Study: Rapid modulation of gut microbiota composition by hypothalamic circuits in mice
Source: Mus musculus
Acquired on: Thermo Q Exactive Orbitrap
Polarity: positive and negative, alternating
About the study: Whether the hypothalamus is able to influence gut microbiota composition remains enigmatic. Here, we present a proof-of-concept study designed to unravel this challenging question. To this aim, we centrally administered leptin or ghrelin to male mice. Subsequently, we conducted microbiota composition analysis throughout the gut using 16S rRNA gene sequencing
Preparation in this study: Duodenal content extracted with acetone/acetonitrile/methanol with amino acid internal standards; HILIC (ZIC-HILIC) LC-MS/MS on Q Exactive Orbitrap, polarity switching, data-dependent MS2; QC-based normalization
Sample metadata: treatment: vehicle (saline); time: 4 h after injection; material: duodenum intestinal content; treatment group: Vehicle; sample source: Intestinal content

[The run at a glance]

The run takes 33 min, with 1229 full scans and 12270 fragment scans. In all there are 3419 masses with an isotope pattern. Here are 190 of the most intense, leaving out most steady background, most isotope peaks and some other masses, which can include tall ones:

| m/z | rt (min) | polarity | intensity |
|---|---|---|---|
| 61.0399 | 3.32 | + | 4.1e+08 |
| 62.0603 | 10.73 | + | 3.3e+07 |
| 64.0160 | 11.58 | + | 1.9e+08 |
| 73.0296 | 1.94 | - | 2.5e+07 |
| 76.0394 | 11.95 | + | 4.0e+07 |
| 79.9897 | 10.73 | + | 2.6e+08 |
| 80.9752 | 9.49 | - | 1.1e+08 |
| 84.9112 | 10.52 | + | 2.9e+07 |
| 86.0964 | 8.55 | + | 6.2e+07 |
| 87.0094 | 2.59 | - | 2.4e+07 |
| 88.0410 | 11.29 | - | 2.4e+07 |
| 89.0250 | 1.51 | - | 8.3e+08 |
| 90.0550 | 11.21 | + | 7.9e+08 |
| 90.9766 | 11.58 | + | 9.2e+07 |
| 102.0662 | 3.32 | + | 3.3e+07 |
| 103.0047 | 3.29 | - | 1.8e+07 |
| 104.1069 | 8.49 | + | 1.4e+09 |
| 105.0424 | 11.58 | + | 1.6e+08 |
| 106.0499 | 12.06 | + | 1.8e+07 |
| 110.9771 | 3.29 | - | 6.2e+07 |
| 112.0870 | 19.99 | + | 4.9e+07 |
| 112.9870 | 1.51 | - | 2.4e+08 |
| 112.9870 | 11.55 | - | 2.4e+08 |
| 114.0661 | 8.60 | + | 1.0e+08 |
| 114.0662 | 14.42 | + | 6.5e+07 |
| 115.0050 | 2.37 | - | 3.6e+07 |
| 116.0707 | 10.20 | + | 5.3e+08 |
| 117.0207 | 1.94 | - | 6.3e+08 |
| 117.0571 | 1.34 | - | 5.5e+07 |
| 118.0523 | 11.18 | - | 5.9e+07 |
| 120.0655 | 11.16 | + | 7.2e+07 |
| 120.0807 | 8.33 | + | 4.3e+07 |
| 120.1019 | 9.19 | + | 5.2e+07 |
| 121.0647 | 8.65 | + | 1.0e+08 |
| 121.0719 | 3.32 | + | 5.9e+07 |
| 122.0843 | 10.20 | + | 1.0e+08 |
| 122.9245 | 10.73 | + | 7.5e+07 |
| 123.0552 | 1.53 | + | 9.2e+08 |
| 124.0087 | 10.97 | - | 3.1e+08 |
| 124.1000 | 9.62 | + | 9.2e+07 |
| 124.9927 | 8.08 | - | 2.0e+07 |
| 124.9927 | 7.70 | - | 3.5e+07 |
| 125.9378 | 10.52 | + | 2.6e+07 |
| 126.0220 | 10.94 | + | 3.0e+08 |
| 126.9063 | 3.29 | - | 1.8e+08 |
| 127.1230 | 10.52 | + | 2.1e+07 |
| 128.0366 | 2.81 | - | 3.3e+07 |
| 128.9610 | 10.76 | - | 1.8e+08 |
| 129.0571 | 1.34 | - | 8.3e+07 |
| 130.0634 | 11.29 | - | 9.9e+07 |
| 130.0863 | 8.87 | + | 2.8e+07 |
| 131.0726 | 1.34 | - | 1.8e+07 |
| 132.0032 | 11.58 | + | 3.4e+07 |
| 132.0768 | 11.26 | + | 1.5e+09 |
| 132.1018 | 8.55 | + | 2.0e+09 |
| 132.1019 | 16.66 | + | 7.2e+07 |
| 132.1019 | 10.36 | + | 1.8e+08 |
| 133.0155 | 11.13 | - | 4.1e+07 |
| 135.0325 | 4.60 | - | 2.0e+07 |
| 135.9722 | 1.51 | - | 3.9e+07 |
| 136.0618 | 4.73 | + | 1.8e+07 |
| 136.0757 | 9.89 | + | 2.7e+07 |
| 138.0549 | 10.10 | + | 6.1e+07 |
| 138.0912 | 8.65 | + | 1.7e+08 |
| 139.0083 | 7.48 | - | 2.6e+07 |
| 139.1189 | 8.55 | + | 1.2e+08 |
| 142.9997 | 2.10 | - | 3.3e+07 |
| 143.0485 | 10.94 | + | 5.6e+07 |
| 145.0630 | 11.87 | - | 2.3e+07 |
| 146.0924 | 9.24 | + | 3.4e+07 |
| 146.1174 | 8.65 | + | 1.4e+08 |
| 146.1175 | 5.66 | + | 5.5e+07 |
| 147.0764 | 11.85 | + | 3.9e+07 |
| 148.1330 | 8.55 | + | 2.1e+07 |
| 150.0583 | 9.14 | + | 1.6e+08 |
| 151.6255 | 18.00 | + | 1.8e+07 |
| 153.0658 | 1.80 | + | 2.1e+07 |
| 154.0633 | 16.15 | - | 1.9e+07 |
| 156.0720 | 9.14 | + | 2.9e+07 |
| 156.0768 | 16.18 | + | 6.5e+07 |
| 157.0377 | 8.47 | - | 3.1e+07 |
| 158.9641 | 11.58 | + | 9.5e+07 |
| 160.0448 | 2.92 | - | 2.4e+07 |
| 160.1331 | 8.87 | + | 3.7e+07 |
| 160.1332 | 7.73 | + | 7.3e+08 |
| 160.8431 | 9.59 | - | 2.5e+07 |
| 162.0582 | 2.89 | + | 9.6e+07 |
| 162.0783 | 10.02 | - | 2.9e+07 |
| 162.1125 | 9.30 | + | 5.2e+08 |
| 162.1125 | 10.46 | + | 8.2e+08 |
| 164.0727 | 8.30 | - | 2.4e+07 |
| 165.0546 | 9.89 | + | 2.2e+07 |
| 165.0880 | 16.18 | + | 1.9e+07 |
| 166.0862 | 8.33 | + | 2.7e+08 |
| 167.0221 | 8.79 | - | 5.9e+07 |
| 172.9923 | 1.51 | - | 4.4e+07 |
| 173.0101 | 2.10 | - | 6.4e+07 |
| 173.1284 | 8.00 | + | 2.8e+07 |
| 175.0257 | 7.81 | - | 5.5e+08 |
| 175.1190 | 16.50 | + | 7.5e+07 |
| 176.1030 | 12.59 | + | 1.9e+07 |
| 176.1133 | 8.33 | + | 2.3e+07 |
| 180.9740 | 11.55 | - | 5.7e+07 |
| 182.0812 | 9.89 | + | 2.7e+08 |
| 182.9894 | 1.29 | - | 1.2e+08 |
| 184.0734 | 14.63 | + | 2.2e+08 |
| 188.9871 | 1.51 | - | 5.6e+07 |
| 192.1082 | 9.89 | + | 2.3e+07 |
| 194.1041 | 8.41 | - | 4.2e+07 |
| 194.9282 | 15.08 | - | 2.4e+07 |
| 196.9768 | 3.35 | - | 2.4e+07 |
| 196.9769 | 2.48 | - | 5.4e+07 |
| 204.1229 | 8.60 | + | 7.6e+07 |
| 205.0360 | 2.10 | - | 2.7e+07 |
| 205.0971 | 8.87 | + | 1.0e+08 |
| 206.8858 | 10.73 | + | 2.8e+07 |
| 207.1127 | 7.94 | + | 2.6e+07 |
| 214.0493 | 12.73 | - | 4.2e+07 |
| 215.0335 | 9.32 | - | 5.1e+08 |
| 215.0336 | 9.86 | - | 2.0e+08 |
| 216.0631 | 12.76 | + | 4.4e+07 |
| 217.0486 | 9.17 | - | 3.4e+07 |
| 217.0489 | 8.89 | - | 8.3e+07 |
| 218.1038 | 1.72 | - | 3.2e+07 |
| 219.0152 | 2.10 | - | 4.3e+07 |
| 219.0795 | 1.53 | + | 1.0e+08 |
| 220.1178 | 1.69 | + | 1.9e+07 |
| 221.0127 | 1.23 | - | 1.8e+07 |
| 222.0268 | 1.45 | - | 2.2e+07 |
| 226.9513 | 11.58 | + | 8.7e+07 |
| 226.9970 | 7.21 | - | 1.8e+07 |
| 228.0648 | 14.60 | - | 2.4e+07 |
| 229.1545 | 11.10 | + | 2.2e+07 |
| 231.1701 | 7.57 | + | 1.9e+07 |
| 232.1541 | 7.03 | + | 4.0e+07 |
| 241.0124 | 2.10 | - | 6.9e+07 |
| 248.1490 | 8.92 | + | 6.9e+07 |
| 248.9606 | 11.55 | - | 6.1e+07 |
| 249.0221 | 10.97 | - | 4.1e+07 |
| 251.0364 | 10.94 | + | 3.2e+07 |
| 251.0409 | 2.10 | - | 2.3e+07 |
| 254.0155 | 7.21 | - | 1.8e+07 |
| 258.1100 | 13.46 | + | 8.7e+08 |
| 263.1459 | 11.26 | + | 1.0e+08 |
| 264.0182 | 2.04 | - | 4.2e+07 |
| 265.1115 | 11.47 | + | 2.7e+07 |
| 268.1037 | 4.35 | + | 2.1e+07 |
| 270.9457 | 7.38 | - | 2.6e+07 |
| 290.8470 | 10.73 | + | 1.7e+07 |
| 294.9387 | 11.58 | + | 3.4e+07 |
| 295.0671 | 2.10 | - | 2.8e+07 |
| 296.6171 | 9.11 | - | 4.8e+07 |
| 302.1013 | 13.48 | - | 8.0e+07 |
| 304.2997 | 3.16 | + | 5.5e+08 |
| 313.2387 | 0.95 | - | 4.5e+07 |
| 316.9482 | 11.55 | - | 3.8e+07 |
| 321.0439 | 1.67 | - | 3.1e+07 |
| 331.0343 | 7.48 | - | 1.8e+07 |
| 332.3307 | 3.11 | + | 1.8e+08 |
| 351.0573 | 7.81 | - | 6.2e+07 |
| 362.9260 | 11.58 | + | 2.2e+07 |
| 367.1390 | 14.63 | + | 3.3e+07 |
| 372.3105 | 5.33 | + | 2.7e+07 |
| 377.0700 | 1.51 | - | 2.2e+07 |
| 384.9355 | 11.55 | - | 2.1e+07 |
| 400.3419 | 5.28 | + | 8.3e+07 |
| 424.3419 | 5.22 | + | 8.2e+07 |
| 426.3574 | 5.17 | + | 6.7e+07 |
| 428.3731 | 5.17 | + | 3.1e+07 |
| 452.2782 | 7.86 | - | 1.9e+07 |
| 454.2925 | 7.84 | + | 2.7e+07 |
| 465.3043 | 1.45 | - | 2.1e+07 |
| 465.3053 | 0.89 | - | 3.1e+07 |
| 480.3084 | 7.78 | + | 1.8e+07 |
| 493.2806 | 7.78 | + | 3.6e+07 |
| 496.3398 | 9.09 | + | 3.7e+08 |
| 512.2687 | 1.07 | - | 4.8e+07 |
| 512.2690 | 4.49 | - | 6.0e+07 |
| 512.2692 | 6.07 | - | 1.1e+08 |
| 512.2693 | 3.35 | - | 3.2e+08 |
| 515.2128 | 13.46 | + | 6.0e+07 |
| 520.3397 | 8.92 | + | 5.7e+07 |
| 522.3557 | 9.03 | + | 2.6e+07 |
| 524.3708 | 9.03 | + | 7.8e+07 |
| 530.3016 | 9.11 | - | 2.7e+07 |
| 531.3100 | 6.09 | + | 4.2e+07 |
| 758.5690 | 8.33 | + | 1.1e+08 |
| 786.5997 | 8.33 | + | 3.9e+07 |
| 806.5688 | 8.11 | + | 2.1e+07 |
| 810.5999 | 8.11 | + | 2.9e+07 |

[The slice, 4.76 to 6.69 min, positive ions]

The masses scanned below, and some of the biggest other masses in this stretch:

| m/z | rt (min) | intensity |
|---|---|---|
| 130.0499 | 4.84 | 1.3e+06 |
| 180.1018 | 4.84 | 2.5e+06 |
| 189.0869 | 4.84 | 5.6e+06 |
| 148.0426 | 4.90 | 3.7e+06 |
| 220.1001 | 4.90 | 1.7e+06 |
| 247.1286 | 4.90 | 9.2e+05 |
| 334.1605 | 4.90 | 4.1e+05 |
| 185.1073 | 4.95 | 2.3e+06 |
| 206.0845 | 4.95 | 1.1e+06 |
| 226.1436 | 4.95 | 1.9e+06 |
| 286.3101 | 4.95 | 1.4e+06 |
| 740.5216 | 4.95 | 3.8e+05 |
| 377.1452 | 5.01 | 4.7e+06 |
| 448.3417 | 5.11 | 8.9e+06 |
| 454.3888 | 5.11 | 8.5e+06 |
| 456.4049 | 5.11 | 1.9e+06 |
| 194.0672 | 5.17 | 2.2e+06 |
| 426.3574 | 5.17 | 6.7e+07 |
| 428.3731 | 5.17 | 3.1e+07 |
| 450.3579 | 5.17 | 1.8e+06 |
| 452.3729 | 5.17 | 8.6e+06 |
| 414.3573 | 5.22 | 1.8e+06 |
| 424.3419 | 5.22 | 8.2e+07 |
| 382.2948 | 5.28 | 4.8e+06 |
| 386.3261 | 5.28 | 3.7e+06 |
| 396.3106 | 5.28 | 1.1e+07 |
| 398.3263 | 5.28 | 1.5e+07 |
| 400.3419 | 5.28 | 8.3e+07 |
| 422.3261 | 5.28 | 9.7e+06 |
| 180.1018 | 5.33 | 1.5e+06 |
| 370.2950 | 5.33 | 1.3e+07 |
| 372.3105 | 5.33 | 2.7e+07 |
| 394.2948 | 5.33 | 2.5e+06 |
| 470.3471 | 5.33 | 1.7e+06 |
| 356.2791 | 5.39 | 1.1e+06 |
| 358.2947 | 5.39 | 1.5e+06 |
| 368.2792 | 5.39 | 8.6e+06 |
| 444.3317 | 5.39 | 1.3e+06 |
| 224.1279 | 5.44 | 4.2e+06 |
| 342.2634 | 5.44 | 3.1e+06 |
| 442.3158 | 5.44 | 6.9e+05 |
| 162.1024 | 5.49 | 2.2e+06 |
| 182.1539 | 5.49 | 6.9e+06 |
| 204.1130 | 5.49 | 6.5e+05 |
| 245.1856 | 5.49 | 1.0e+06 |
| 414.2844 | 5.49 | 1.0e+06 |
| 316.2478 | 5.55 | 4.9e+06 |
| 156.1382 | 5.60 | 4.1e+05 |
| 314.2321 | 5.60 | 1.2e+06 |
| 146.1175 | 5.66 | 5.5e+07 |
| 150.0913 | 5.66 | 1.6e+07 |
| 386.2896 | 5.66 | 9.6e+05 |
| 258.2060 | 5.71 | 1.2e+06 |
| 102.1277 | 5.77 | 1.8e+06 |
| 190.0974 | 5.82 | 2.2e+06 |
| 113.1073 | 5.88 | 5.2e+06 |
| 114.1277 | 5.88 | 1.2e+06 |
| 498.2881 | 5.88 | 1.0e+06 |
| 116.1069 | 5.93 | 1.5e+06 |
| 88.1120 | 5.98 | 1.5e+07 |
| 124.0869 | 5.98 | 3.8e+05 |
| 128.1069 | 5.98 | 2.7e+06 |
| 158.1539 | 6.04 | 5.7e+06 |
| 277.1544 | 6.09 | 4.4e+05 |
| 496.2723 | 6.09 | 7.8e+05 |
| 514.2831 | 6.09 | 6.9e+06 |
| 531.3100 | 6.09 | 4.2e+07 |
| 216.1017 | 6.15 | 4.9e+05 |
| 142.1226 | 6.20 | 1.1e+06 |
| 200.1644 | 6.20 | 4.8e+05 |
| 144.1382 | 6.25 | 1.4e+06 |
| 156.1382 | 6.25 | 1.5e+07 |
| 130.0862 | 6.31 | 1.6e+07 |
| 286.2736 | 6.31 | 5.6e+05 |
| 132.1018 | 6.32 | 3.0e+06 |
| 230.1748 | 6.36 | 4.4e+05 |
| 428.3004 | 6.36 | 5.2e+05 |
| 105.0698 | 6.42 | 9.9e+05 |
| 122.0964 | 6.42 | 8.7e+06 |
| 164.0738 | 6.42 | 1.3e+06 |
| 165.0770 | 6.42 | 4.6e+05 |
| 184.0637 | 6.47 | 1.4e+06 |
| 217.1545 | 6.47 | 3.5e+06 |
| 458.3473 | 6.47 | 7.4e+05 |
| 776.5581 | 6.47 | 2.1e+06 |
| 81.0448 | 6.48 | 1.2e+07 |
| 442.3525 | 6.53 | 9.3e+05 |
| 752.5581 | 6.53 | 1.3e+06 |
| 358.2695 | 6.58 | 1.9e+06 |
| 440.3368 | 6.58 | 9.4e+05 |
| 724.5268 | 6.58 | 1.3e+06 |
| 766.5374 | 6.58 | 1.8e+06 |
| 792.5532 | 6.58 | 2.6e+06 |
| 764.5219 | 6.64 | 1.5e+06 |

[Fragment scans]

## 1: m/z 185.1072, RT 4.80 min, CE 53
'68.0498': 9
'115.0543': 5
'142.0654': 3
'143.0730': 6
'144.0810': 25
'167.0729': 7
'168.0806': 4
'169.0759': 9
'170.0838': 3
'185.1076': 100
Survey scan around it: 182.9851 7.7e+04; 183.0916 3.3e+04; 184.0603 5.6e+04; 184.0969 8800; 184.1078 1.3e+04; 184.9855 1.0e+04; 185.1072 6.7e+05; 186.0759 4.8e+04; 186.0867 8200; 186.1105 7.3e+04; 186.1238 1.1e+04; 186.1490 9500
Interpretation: Level 3: C12H12N2 | [M+H]+ | Harmalan or isomer | CC1=NCCc2c1[nH]c1ccccc21. Class: Harmala alkaloids.
Fragment ions:
- 115.0543 = C9H7+ loss of C3H6N2
- 142.0654 = C10H8N+ loss of C2H5N
- 143.0730 = C10H9N+•
- 144.0810 = C10H10N+ loss of C2H3N
- 167.0729 = C12H9N+•
- 168.0806 = C12H10N+ loss of NH3
- 169.0759 = C11H9N2+ loss of CH4
- 170.0838 = C11H10N2+•
- 185.1076 = precursor

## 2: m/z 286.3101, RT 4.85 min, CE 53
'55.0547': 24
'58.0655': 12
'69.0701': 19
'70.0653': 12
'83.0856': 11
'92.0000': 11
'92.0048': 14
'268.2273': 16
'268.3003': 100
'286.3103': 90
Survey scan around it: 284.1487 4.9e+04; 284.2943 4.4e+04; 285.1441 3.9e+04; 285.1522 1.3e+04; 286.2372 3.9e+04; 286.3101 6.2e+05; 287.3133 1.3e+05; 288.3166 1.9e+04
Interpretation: C18H40NO+; most likely C18H39NO as [M+H]+. No structure assigned.
Fragment ions:
- 55.0547 = C4H7+
- 58.0655 = C3H8N+
- 69.0701 = C5H9+
- 70.0653 = C4H8N+
- 83.0856 = C6H11+
- 268.3003 = C18H38N+ loss of H2O
- 286.3103 = precursor

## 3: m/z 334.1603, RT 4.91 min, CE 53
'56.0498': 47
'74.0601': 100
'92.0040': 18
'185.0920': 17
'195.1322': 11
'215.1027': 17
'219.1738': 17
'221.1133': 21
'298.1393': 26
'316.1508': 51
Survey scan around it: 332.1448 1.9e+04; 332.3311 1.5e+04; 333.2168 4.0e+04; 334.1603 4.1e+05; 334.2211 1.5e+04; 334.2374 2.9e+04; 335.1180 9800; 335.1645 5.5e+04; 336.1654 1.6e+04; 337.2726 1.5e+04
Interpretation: C13H24N3O7+; most likely C13H23N3O7 as [M+H]+. No structure assigned.
Fragment ions:
- 56.0498 = C3H6N+
- 74.0601 = C3H8NO+
- 185.0920 = C8H13N2O3+
- 215.1027 = C9H15N2O4+
- 221.1133 = C8H17N2O5+
- 298.1393 = C13H20N3O5+ loss of 2 H2O
- 316.1508 = C13H22N3O6+ loss of H2O

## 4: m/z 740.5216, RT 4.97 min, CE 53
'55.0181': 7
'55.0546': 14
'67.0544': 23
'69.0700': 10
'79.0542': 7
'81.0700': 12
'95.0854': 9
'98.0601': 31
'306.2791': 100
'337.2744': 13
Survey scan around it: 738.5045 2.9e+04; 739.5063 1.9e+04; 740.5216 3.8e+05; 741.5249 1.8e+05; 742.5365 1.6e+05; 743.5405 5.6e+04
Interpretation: [M+H]+ of C41H74NO8P; a weak lead is LNAPE 18:2/N-18:2, CCCCCC=CCC=CCCCCCCCC(=O)NCCOP(=O)(O)OCC(O)COC(=O)CCCCCCCC=CCC=CCCCCC or something close to it. Class: Glycerophospholipids.
Fragment ions:
- 55.0181 = C3H3O+
- 55.0546 = C4H7+
- 67.0544 = C5H7+
- 69.0700 = C5H9+
- 79.0542 = C6H7+
- 81.0700 = C6H9+
- 95.0854 = C7H11+
- 98.0601 = C5H8NO+
- 306.2791 = C20H36NO+
- 337.2744 = C21H37O3+

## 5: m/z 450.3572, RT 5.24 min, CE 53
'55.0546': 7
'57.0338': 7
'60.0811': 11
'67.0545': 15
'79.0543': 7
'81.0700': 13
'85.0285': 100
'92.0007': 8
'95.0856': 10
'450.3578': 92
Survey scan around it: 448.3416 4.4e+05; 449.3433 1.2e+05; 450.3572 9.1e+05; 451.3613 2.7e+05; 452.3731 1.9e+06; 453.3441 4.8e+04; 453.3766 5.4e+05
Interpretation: The ion is C27H48NO4+. Class: Fatty Acyls.
Fragment ions:
- 55.0546 = C4H7+
- 57.0338 = C3H5O+
- 60.0811 = C3H10N+
- 67.0545 = C5H7+
- 79.0543 = C6H7+
- 81.0700 = C6H9+
- 85.0285 = C4H5O2+
- 95.0856 = C7H11+
- 450.3578 = precursor

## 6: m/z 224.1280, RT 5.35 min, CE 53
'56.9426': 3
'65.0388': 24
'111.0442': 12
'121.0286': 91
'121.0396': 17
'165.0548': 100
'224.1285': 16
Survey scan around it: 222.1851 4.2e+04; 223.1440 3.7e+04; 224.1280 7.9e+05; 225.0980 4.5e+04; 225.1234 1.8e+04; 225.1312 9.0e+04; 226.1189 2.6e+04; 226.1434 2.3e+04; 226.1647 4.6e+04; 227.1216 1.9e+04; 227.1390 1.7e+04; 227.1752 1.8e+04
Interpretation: The ion is C12H18NO3+.
Fragment ions:
- 65.0388 = C5H5+
- 111.0442 = C6H7O2+
- 121.0286 = C7H5O2+
- 165.0548 = C9H9O3+ loss of C3H9N
- 224.1285 = precursor

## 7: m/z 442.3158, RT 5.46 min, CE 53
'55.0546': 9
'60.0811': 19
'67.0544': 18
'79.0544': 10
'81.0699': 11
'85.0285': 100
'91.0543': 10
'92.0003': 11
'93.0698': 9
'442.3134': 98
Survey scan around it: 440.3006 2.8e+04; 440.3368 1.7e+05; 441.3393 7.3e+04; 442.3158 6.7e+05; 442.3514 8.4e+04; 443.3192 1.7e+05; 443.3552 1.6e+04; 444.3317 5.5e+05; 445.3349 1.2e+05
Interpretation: Level 3: CAR 17:2;O2 | C24H43NO6 | [M+H]+. The places of the oxygens and of any double bond are not determined.
Fragment ions:
- 55.0546 = C4H7+
- 60.0811 = C3H10N+
- 67.0544 = C5H7+
- 79.0544 = C6H7+
- 81.0699 = C6H9+
- 85.0285 = C4H5O2+
- 91.0543 = C7H7+
- 93.0698 = C7H9+
- 442.3134 = precursor

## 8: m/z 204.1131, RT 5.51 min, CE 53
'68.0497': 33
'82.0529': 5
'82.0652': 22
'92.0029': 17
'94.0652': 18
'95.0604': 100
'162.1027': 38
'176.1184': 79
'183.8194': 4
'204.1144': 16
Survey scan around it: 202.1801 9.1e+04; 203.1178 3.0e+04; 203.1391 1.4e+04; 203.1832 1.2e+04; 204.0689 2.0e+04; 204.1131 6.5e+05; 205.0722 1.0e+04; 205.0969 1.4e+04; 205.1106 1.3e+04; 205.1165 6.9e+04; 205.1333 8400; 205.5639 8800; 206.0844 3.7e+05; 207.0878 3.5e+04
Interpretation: C11H14N3O+; most likely C11H13N3O as [M+H]+. No structure assigned.
Fragment ions:
- 68.0497 = C4H6N+
- 82.0652 = C5H8N+
- 94.0652 = C6H8N+
- 95.0604 = C5H7N2+
- 162.1027 = C9H12N3+ loss of C2H2O
- 176.1184 = C10H14N3+ loss of CO
- 204.1144 = precursor

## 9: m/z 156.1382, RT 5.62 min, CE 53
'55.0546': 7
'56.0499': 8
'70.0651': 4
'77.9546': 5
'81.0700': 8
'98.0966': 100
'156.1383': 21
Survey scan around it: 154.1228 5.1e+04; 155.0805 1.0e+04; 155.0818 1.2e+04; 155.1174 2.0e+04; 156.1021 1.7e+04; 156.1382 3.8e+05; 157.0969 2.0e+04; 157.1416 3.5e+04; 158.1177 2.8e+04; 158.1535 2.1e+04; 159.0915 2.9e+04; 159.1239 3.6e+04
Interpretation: C9H18NO+; most likely C9H17NO as [M+H]+. No structure assigned.
Fragment ions:
- 55.0546 = C4H7+
- 56.0499 = C3H6N+
- 70.0651 = C4H8N+ loss of C5H10O
- 81.0700 = C6H9+ loss of C3H9NO
- 98.0966 = C6H12N+ loss of C3H6O
- 156.1383 = precursor
Ranked candidates for C9H17NO [M+H]+:
- 1-[(2S)-1-methylpiperidin-2-yl]propan-2-one, CC(=O)CC1CCCCN1C 0.29
- pinidinone, CC(=O)CC1CCCC(C)N1 0.05
- none of these 0.66

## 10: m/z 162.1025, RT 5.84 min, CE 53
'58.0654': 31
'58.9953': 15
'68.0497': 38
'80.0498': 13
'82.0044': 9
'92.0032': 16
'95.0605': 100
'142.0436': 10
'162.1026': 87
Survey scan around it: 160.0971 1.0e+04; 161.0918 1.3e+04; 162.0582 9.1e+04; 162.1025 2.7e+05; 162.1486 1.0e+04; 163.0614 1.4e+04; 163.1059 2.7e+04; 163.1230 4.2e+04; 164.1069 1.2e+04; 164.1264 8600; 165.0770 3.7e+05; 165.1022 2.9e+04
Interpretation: C9H12N3+; most likely C9H11N3 as [M+H]+. No structure assigned.
Fragment ions:
- 58.0654 = C3H8N+
- 68.0497 = C4H6N+ loss of C5H6N2
- 80.0498 = C5H6N+ loss of C4H6N2
- 95.0605 = C5H7N2+ loss of C4H5N
- 162.1026 = precursor
Ranked candidates for C9H11N3 [M+H]+:
- 5-(2-pyrrol-1-ylethyl)-1H-imidazole, c1ccn(CCc2cnc[nH]2)c1 0.45
- none of these 0.55

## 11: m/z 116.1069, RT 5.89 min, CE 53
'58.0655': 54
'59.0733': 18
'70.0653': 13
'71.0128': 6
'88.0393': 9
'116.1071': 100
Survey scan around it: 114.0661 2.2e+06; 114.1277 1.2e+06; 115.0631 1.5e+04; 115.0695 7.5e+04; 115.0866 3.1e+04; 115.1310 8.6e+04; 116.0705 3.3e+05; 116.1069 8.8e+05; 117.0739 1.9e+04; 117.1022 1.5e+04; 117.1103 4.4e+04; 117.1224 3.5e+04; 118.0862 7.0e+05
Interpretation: The ion is C6H14NO+.
Fragment ions:
- 58.0655 = C3H8N+ loss of C3H6O
- 70.0653 = C4H8N+ loss of C2H6O
- 116.1071 = precursor

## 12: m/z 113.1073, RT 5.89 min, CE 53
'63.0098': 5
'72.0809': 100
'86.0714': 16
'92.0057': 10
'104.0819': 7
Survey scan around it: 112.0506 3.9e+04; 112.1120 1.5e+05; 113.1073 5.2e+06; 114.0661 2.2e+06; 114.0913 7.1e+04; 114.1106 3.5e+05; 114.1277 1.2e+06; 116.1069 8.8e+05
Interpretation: The ion is C6H13N2+.
Fragment ions:
- 72.0809 = C4H10N+ loss of C2H3N

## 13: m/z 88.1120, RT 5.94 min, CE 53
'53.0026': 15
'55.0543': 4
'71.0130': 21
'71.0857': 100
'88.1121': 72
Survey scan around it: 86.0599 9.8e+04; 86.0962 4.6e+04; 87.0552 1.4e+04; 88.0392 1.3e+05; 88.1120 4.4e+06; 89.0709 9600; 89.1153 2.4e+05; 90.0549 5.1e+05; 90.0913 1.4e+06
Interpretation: The ion is C5H14N+.
Fragment ions:
- 71.0857 = C5H11+ loss of NH3
- 88.1121 = precursor

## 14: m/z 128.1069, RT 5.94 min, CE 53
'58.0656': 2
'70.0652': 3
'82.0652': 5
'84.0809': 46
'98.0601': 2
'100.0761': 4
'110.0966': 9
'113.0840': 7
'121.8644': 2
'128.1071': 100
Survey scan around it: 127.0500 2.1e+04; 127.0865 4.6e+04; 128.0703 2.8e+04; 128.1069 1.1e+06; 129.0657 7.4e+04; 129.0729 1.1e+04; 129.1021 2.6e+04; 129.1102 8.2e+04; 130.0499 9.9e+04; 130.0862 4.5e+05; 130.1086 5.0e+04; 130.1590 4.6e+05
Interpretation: The ion is C7H14NO+.
Fragment ions:
- 70.0652 = C4H8N+ loss of C3H6O
- 82.0652 = C5H8N+ loss of C2H6O
- 84.0809 = C5H10N+ loss of C2H4O
- 98.0601 = C5H8NO+ loss of C2H6
- 100.0761 = C5H10NO+ loss of C2H4
- 110.0966 = C7H12N+ loss of H2O
- 128.1071 = precursor

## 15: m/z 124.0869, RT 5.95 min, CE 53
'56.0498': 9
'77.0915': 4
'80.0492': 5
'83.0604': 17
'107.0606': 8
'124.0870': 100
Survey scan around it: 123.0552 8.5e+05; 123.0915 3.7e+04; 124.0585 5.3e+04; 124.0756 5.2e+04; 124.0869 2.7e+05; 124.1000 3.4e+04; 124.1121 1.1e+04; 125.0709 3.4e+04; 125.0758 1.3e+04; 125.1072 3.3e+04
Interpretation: The ion is C6H10N3+.
Fragment ions:
- 56.0498 = C3H6N+ loss of C3H4N2
- 80.0492 = C5H6N+ loss of CH4N2
- 83.0604 = C4H7N2+ loss of C2H3N
- 107.0606 = C6H7N2+ loss of NH3
- 124.0870 = precursor

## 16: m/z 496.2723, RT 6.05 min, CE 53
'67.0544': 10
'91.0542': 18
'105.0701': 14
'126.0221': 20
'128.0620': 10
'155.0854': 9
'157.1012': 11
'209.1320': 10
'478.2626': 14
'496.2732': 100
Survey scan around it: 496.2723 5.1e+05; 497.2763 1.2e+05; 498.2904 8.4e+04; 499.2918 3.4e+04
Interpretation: Ion formula probably C26H42NO6S+. This ion alone may not settle the call.
Fragment ions:
- 67.0544 = C5H7+
- 91.0542 = C7H7+
- 105.0701 = C8H9+
- 126.0221 = C2H8NO3S+
- 128.0620 = C10H8+•
- 155.0854 = C12H11+
- 157.1012 = C12H13+
- 209.1320 = C16H17+
- 478.2626 = C26H40NO5S+ loss of H2O
- 496.2732 = precursor

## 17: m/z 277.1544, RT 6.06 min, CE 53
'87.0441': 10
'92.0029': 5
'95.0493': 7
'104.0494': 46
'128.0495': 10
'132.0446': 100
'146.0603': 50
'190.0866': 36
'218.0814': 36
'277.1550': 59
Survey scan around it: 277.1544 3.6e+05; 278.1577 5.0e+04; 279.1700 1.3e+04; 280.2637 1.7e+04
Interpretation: C15H21N2O3+ fits the precursor's mass; [M+H]+ of C15H20N2O3. Structure not assigned.
Fragment ions:
- 87.0441 = C4H7O2+
- 95.0493 = C6H7O+
- 104.0494 = C7H6N+
- 128.0495 = C9H6N+
- 132.0446 = C8H6NO+
- 146.0603 = C9H8NO+
- 190.0866 = C11H12NO2+ loss of C4H9NO
- 218.0814 = C12H12NO3+ loss of C3H9N
- 277.1550 = precursor

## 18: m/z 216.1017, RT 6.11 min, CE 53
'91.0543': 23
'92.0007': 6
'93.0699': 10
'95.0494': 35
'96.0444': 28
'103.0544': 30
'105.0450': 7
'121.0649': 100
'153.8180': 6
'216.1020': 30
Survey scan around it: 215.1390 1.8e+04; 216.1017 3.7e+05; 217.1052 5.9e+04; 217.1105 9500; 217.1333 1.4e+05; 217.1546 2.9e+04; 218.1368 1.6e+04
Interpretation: C13H14NO2+; most likely C13H13NO2 as [M+H]+. No structure assigned.
Fragment ions:
- 91.0543 = C7H7+
- 93.0699 = C7H9+
- 95.0494 = C6H7O+
- 96.0444 = C5H6NO+
- 103.0544 = C8H7+
- 121.0649 = C8H9O+ loss of C5H5NO
- 216.1020 = precursor

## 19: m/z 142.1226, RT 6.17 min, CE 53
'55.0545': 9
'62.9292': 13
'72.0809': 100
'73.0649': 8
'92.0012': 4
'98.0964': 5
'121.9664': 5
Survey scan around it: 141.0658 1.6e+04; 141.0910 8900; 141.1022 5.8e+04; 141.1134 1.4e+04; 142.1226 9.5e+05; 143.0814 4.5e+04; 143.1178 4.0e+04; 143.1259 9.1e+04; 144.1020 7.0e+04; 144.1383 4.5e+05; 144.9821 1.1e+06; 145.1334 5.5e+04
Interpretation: The ion is C8H16NO+.
Fragment ions:
- 55.0545 = C4H7+ loss of C4H9NO
- 72.0809 = C4H10N+ loss of C4H6O
- 73.0649 = C4H9O+ loss of C4H7N
- 98.0964 = C6H12N+ loss of C2H4O

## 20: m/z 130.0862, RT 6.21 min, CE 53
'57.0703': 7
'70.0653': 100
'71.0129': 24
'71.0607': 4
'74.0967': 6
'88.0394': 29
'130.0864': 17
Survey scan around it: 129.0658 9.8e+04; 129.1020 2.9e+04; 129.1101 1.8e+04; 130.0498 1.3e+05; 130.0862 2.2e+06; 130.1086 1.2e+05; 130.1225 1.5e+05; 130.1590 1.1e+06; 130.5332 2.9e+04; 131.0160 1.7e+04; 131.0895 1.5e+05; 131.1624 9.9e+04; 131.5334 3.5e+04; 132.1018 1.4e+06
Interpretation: C6H12NO2+; most likely C6H11NO2 as [M+H]+. No structure assigned.
Fragment ions:
- 57.0703 = C4H9+ loss of C2H3NO2
- 70.0653 = C4H8N+ loss of C2H4O2
- 71.0129 = C3H3O2+ loss of C3H9N
- 74.0967 = C4H12N+ loss of C2O2
- 88.0394 = C3H6NO2+ loss of C3H6
- 130.0864 = precursor
Ranked candidates for C6H11NO2 [M+H]+:
- 3-iminohexanoic acid, CCCC(=N)CC(=O)O 0.05
- O=C(O)CC1CCCN1 0.05
- none of these 0.90

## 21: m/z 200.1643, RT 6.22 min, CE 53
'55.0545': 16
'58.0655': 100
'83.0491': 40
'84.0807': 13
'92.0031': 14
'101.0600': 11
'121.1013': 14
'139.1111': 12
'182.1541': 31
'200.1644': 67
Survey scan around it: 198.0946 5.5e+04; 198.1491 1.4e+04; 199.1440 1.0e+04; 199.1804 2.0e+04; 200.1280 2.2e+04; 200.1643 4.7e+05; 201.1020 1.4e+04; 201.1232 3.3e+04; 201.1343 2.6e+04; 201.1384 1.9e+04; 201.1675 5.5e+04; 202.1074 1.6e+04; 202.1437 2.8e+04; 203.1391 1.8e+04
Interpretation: The ion is C11H22NO2+.
Fragment ions:
- 55.0545 = C4H7+
- 58.0655 = C3H8N+
- 83.0491 = C5H7O+
- 84.0807 = C5H10N+
- 101.0600 = C5H9O2+ loss of C6H13N
- 121.1013 = C9H13+
- 139.1111 = C9H15O+ loss of C2H7NO
- 182.1541 = C11H20NO+ loss of H2O
- 200.1644 = precursor

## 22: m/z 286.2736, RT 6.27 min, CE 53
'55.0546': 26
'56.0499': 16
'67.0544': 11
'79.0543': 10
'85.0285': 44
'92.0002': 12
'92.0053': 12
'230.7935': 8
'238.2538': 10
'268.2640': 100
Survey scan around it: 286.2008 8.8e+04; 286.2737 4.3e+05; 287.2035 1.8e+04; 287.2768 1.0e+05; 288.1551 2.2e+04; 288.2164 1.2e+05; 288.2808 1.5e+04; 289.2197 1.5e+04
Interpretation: C17H36NO2+; most likely C17H35NO2 as [M+H]+. No structure assigned.
Fragment ions:
- 55.0546 = C4H7+
- 56.0499 = C3H6N+
- 67.0544 = C5H7+
- 79.0543 = C6H7+
- 85.0285 = C4H5O2+
- 238.2538 = C16H32N+ loss of CH4O2
- 268.2640 = C17H34NO+ loss of H2O
Ranked candidates for C17H35NO2 [M+H]+:
- CCCCCCCCCCCC1CCC(O)C(CO)N1 (in silico) 0.10
- none of these 0.90

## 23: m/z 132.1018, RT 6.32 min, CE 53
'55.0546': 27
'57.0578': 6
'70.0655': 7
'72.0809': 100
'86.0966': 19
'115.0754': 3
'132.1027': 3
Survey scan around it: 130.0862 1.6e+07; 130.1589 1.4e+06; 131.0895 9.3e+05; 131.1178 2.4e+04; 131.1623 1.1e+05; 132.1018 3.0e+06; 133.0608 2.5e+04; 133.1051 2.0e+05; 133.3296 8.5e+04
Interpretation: C6H14NO2+; most likely C6H13NO2 as [M+H]+. No structure assigned. Class: Carboxylic acids and derivatives.
Fragment ions:
- 55.0546 = C4H7+ loss of C2H7NO2
- 70.0655 = C4H8N+ loss of C2H6O2
- 72.0809 = C4H10N+ loss of C2H4O2
- 86.0966 = C5H12N+ loss of CH2O2
- 132.1027 = precursor
Ranked candidates for C6H13NO2 [M+H]+:
- Valine methyl ester, COC(=O)C(N)C(C)C 0.46
- beta-Homovaline, CC(C)C(N)CC(=O)O 0.04
- none of these 0.50

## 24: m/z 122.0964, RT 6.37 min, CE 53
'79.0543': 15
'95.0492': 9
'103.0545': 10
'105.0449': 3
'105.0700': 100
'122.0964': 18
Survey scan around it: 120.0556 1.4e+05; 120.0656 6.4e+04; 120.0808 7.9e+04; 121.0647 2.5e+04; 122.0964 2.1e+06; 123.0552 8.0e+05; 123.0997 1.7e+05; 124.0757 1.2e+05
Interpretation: Formula only (level 4): ion C8H12N+; adduct uncertain.
Fragment ions:
- 79.0543 = C6H7+ loss of C2H5N
- 105.0700 = C8H9+ loss of NH3
- 122.0964 = precursor

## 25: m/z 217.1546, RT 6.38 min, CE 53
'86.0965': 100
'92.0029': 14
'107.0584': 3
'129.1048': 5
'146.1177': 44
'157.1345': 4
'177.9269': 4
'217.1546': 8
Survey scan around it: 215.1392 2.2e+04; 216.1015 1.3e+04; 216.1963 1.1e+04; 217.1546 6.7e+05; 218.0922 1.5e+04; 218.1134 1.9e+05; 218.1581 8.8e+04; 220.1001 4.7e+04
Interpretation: C10H21N2O3+; most likely C10H20N2O3 as [M+H]+. No structure assigned.
Fragment ions:
- 86.0965 = C5H12N+
- 146.1177 = C7H16NO2+ loss of C3H5NO
- 157.1345 = C8H17N2O+ loss of C2H4O2
- 217.1546 = precursor

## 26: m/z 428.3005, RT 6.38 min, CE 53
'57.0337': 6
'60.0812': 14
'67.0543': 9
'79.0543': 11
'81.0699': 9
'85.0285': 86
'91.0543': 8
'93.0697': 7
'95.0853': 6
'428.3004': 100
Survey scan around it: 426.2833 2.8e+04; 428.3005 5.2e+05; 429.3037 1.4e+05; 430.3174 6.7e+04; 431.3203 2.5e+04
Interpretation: Lipid: CAR 16:2;O2 (C23H41NO6, [M+H]+).
Fragment ions:
- 57.0337 = C3H5O+
- 60.0812 = C3H10N+
- 67.0543 = C5H7+
- 79.0543 = C6H7+
- 81.0699 = C6H9+
- 85.0285 = C4H5O2+
- 91.0543 = C7H7+
- 93.0697 = C7H9+
- 95.0853 = C7H11+
- 428.3004 = precursor

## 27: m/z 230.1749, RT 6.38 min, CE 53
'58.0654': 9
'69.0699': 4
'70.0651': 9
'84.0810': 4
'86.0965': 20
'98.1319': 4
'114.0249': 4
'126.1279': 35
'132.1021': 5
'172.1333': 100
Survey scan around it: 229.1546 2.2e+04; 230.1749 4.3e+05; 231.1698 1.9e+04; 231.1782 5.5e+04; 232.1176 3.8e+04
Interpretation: C12H24NO3+; most likely C12H23NO3 as [M+H]+. No structure assigned. Class: Carboxylic acids and derivatives.
Fragment ions:
- 58.0654 = C3H8N+
- 69.0699 = C5H9+
- 70.0651 = C4H8N+
- 86.0965 = C5H12N+
- 126.1279 = C8H16N+
- 132.1021 = C6H14NO2+ loss of C6H10O
- 172.1333 = C9H18NO2+ loss of C3H6O
Ranked candidates for C12H23NO3 [M+H]+:
- 4-methyl-2-[(2-methyl-4-oxopentan-2-yl)amino]pentanoic acid, CC(=O)CC(C)(C)NC(CC(C)C)C(=O)O 0.08
- CCC(C)C(NC(C)(C)CC(C)=O)C(=O)O (in silico) 0.05
- none of these 0.87

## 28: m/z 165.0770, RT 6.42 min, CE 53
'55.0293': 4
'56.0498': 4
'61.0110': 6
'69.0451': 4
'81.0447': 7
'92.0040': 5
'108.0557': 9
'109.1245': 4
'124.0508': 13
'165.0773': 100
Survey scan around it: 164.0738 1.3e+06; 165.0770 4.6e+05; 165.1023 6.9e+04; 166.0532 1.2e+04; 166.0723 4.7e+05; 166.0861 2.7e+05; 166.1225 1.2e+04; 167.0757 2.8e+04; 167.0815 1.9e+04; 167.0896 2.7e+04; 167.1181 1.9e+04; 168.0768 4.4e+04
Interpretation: The ion is C7H9N4O+.
Fragment ions:
- 55.0293 = C2H3N2+
- 56.0498 = C3H6N+
- 69.0451 = C3H5N2+ loss of C4H4N2O
- 81.0447 = C4H5N2+ loss of C3H4N2O
- 108.0557 = C5H6N3+ loss of C2H3NO
- 124.0508 = C5H6N3O+ loss of C2H3N
- 165.0773 = precursor

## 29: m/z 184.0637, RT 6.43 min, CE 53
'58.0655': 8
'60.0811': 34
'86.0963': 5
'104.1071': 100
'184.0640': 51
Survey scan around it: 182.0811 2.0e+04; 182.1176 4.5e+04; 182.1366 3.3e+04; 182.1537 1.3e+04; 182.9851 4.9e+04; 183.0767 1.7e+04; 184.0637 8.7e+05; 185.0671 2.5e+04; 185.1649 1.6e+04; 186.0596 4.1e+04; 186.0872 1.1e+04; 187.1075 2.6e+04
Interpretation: The ion is C5H14NO4S+.
Fragment ions:
- 58.0655 = C3H8N+
- 60.0811 = C3H10N+
- 86.0963 = C5H12N+ loss of H2O4S
- 104.1071 = C5H14NO+ loss of SO3
- 184.0640 = precursor

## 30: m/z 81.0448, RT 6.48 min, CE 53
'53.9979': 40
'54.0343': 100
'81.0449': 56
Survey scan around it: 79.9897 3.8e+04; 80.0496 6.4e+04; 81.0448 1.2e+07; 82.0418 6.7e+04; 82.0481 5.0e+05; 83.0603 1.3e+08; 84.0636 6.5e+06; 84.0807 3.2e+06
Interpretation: C4H5N2+; most likely C4H4N2 as [M+H]+. No structure assigned.
Fragment ions:
- 54.0343 = C3H4N+ loss of HCN
- 81.0449 = precursor
Ranked candidates for C4H4N2 [M+H]+:
- Pyrimidine, c1cncnc1 0.20
- Pyrazine, c1cnccn1 0.14
- Pyridazine, c1ccnnc1 0.07
- none of these 0.59

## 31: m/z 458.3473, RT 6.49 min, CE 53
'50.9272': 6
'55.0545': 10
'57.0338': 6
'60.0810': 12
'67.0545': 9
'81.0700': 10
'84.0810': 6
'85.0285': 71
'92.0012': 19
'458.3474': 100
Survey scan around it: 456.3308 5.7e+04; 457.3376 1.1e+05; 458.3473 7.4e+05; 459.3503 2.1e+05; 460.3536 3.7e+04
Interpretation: Fragments are those of a acylcarnitine. Mass fits CAR 18:1;O2, C25H47NO6, as [M+H]+.
Fragment ions:
- 55.0545 = C4H7+
- 57.0338 = C3H5O+
- 60.0810 = C3H10N+
- 67.0545 = C5H7+
- 81.0700 = C6H9+
- 84.0810 = C5H10N+
- 85.0285 = C4H5O2+
- 458.3474 = precursor

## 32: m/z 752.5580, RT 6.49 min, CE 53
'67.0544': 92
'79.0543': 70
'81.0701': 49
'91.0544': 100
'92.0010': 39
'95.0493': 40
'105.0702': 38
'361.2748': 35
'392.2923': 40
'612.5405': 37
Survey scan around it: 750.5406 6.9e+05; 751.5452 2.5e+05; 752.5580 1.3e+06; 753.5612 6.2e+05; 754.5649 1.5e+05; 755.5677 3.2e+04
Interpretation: The ion is C43H79NO7P+. Class: Glycerophospholipids.
Fragment ions:
- 67.0544 = C5H7+
- 79.0543 = C6H7+
- 81.0701 = C6H9+
- 91.0544 = C7H7+
- 95.0493 = C6H7O+
- 105.0702 = C8H9+
- 361.2748 = C23H37O3+
- 392.2923 = C20H43NO4P+

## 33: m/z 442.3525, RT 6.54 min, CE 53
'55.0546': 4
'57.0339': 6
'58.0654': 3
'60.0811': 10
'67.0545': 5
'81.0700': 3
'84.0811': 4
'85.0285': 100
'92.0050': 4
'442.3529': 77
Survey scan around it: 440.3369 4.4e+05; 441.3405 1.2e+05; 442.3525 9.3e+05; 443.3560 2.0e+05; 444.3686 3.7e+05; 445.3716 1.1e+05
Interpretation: Lipid: CAR 18:1;O (C25H47NO5, [M+H]+).
Fragment ions:
- 57.0339 = C3H5O+
- 60.0811 = C3H10N+
- 67.0545 = C5H7+
- 85.0285 = C4H5O2+
- 442.3529 = precursor

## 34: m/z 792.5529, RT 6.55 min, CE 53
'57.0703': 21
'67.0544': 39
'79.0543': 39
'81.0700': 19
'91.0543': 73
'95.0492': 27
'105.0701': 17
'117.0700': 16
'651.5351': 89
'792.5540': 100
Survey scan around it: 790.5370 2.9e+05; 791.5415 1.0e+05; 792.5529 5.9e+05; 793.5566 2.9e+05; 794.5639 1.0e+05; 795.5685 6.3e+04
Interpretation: Fragments are those of a phosphatidylethanolamine. Mass fits PE 40:6, C45H78NO8P, as [M+H]+. Sum composition; the individual chains are not resolved.
Fragment ions:
- 57.0703 = C4H9+
- 67.0544 = C5H7+
- 79.0543 = C6H7+
- 81.0700 = C6H9+
- 91.0543 = C7H7+
- 95.0492 = C6H7O+
- 105.0701 = C8H9+
- 117.0700 = C9H9+
- 651.5351 = C43H71O4+
- 792.5540 = precursor

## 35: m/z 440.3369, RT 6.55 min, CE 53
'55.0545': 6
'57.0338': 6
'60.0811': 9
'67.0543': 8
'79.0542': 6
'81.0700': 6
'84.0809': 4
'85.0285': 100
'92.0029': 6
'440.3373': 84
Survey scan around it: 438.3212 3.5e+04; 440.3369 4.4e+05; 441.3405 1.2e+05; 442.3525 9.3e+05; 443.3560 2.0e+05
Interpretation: Lipid: CAR 18:2;O (C25H45NO5, [M+H]+).
Fragment ions:
- 55.0545 = C4H7+
- 57.0338 = C3H5O+
- 60.0811 = C3H10N+
- 67.0543 = C5H7+
- 79.0542 = C6H7+
- 81.0700 = C6H9+
- 84.0809 = C5H10N+
- 85.0285 = C4H5O2+
- 440.3373 = precursor

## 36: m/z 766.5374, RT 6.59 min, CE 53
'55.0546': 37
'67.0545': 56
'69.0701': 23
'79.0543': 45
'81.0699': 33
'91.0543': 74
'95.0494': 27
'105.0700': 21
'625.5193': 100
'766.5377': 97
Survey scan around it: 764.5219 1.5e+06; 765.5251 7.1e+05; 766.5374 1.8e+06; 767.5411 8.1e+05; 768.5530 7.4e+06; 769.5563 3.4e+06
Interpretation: Fragments are those of a phosphatidylethanolamine. Mass fits PE 38:5, C43H76NO8P, as [M+H]+. Only the total of carbons and double bonds is known.
Fragment ions:
- 55.0546 = C4H7+
- 67.0545 = C5H7+
- 69.0701 = C5H9+
- 79.0543 = C6H7+
- 81.0699 = C6H9+
- 91.0543 = C7H7+
- 95.0494 = C6H7O+
- 105.0700 = C8H9+
- 625.5193 = C41H69O4+
- 766.5377 = precursor

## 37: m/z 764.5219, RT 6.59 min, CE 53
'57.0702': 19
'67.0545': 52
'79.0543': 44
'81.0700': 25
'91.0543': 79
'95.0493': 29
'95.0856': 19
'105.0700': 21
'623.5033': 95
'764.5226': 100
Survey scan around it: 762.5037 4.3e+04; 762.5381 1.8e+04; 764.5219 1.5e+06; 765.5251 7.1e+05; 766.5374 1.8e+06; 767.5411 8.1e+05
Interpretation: [M+H]+ of PE 38:6, C43H74NO8P (rule-based lipid annotation).
Fragment ions:
- 57.0702 = C4H9+
- 67.0545 = C5H7+
- 79.0543 = C6H7+
- 81.0700 = C6H9+
- 91.0543 = C7H7+
- 95.0493 = C6H7O+
- 95.0856 = C7H11+
- 105.0700 = C8H9+
- 623.5033 = C41H67O4+
- 764.5226 = precursor

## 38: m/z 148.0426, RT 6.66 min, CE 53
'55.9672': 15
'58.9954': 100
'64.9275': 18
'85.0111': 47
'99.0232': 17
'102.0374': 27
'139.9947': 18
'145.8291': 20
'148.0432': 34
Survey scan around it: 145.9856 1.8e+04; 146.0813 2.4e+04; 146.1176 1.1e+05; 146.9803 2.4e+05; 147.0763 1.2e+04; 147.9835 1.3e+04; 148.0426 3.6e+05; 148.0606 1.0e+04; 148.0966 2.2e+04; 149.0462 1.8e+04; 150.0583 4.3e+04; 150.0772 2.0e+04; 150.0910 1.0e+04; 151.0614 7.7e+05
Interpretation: The ion is C5H10NO2S+.
Fragment ions:
- 58.9954 = C2H3S+ loss of C3H7NO2
- 85.0111 = C4H5S+ loss of CH5NO2
- 102.0374 = C4H8NS+ loss of CH2O2
- 148.0432 = precursor

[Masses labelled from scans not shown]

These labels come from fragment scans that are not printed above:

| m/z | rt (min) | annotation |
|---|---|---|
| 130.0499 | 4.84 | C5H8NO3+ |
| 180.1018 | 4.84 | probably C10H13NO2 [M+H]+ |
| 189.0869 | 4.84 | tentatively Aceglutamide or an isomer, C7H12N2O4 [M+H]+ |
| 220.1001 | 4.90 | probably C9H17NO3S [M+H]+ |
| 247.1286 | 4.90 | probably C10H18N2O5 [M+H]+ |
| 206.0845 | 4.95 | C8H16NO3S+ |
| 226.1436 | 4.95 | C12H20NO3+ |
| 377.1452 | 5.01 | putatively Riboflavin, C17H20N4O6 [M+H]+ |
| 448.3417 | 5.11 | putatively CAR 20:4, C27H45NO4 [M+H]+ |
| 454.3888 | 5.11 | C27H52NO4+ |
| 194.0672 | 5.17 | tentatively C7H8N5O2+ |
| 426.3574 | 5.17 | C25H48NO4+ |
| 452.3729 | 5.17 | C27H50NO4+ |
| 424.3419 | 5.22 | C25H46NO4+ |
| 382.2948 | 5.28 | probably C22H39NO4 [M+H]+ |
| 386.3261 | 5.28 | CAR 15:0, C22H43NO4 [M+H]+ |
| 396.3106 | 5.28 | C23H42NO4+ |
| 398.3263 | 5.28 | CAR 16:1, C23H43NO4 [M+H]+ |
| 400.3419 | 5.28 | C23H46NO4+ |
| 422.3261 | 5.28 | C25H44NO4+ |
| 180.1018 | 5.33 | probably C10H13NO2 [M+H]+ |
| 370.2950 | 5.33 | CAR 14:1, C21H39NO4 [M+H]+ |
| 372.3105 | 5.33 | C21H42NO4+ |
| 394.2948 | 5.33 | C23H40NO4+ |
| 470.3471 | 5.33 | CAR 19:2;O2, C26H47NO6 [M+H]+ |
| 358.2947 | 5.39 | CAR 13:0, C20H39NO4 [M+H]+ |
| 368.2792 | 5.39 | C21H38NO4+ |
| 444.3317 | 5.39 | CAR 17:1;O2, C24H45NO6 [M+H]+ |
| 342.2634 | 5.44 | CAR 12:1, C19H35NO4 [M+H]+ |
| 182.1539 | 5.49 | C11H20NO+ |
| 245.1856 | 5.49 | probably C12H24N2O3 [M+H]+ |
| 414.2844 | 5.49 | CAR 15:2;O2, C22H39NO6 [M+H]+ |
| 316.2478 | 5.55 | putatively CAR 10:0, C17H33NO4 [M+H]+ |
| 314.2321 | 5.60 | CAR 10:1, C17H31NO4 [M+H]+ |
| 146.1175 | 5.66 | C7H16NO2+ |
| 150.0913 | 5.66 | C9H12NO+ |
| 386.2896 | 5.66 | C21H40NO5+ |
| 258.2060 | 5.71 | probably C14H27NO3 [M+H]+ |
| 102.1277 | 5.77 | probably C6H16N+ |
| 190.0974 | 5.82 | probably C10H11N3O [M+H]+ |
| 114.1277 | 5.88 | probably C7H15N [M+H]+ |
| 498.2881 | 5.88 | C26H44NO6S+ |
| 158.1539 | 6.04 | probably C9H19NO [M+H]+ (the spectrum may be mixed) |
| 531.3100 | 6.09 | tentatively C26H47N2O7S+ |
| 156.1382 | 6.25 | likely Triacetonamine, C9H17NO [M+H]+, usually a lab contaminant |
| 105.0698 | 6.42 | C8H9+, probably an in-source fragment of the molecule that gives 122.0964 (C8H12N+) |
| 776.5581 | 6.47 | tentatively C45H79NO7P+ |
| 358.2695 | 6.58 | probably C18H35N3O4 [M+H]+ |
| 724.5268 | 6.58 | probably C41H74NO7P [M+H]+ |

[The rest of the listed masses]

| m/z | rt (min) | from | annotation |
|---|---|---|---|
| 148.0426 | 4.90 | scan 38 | C5H10NO2S+ |
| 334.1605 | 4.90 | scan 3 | probably C13H23N3O7 [M+H]+ |
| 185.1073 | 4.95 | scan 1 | tentatively Harmalan or an isomer, C12H12N2 [M+H]+ |
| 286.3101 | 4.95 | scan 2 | probably C18H39NO [M+H]+ |
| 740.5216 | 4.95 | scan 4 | tentatively LNAPE 18:2/N-18:2 or an isomer, C41H74NO8P [M+H]+ |
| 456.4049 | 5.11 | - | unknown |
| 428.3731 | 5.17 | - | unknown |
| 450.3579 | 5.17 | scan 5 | C27H48NO4+ |
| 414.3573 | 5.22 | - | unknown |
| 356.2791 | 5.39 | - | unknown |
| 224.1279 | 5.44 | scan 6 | C12H18NO3+ |
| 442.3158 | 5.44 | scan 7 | CAR 17:2;O2, C24H43NO6 [M+H]+ |
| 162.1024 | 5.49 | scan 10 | probably C9H11N3 [M+H]+ |
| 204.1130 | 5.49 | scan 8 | probably C11H13N3O [M+H]+ |
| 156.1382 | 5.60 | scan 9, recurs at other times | probably C9H17NO [M+H]+ (perhaps background, or a peak's tail) |
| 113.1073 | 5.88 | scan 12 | C6H13N2+ |
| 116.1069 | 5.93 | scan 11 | C6H14NO+ |
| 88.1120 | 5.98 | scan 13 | C5H14N+ |
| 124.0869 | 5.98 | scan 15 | C6H10N3+ |
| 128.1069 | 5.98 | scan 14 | C7H14NO+ |
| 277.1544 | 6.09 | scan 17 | probably C15H20N2O3 [M+H]+ |
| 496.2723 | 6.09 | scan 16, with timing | probably [M+H-H2O]+ of the molecule that gives 531.3100 (tentatively C26H43NO7S) |
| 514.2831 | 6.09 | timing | probably [M+H]+ of the molecule that gives 531.3100 (tentatively C26H43NO7S) |
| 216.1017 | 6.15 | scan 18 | probably C13H13NO2 [M+H]+ |
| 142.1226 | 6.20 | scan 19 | C8H16NO+ |
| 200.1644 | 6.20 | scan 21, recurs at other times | C11H22NO2+ (perhaps background, or a peak's tail) |
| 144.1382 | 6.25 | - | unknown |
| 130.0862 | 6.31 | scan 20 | probably C6H11NO2 [M+H]+ |
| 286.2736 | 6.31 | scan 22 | probably C17H35NO2 [M+H]+ |
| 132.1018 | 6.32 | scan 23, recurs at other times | probably C6H13NO2 [M+H]+ (perhaps background, or a peak's tail) |
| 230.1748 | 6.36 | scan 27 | probably C12H23NO3 [M+H]+ |
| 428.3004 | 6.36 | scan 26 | CAR 16:2;O2, C23H41NO6 [M+H]+ |
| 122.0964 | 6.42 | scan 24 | C8H12N+ |
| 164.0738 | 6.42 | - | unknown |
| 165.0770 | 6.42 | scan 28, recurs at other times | C7H9N4O+ (perhaps background, or a peak's tail) |
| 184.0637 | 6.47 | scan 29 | C5H14NO4S+ |
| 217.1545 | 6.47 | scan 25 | probably C10H20N2O3 [M+H]+ |
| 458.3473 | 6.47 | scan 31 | CAR 18:1;O2, C25H47NO6 [M+H]+ |
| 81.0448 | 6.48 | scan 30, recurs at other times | probably C4H4N2 [M+H]+ (perhaps background, or a peak's tail) |
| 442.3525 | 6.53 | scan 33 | CAR 18:1;O, C25H47NO5 [M+H]+ |
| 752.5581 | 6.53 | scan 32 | C43H79NO7P+ |
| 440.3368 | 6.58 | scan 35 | CAR 18:2;O, C25H45NO5 [M+H]+ |
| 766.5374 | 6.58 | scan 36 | PE 38:5, C43H76NO8P [M+H]+ |
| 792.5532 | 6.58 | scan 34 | PE 40:6, C45H78NO8P [M+H]+ |
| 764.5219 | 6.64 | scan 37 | PE 38:6, C43H74NO8P [M+H]+ |

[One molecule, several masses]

- At 6.09 min, 3 masses probably come from one molecule, C26H43NO7S: 531.3100 [M+NH4]+, 514.2831 [M+H]+ and 496.2723 [M+H-H2O]+.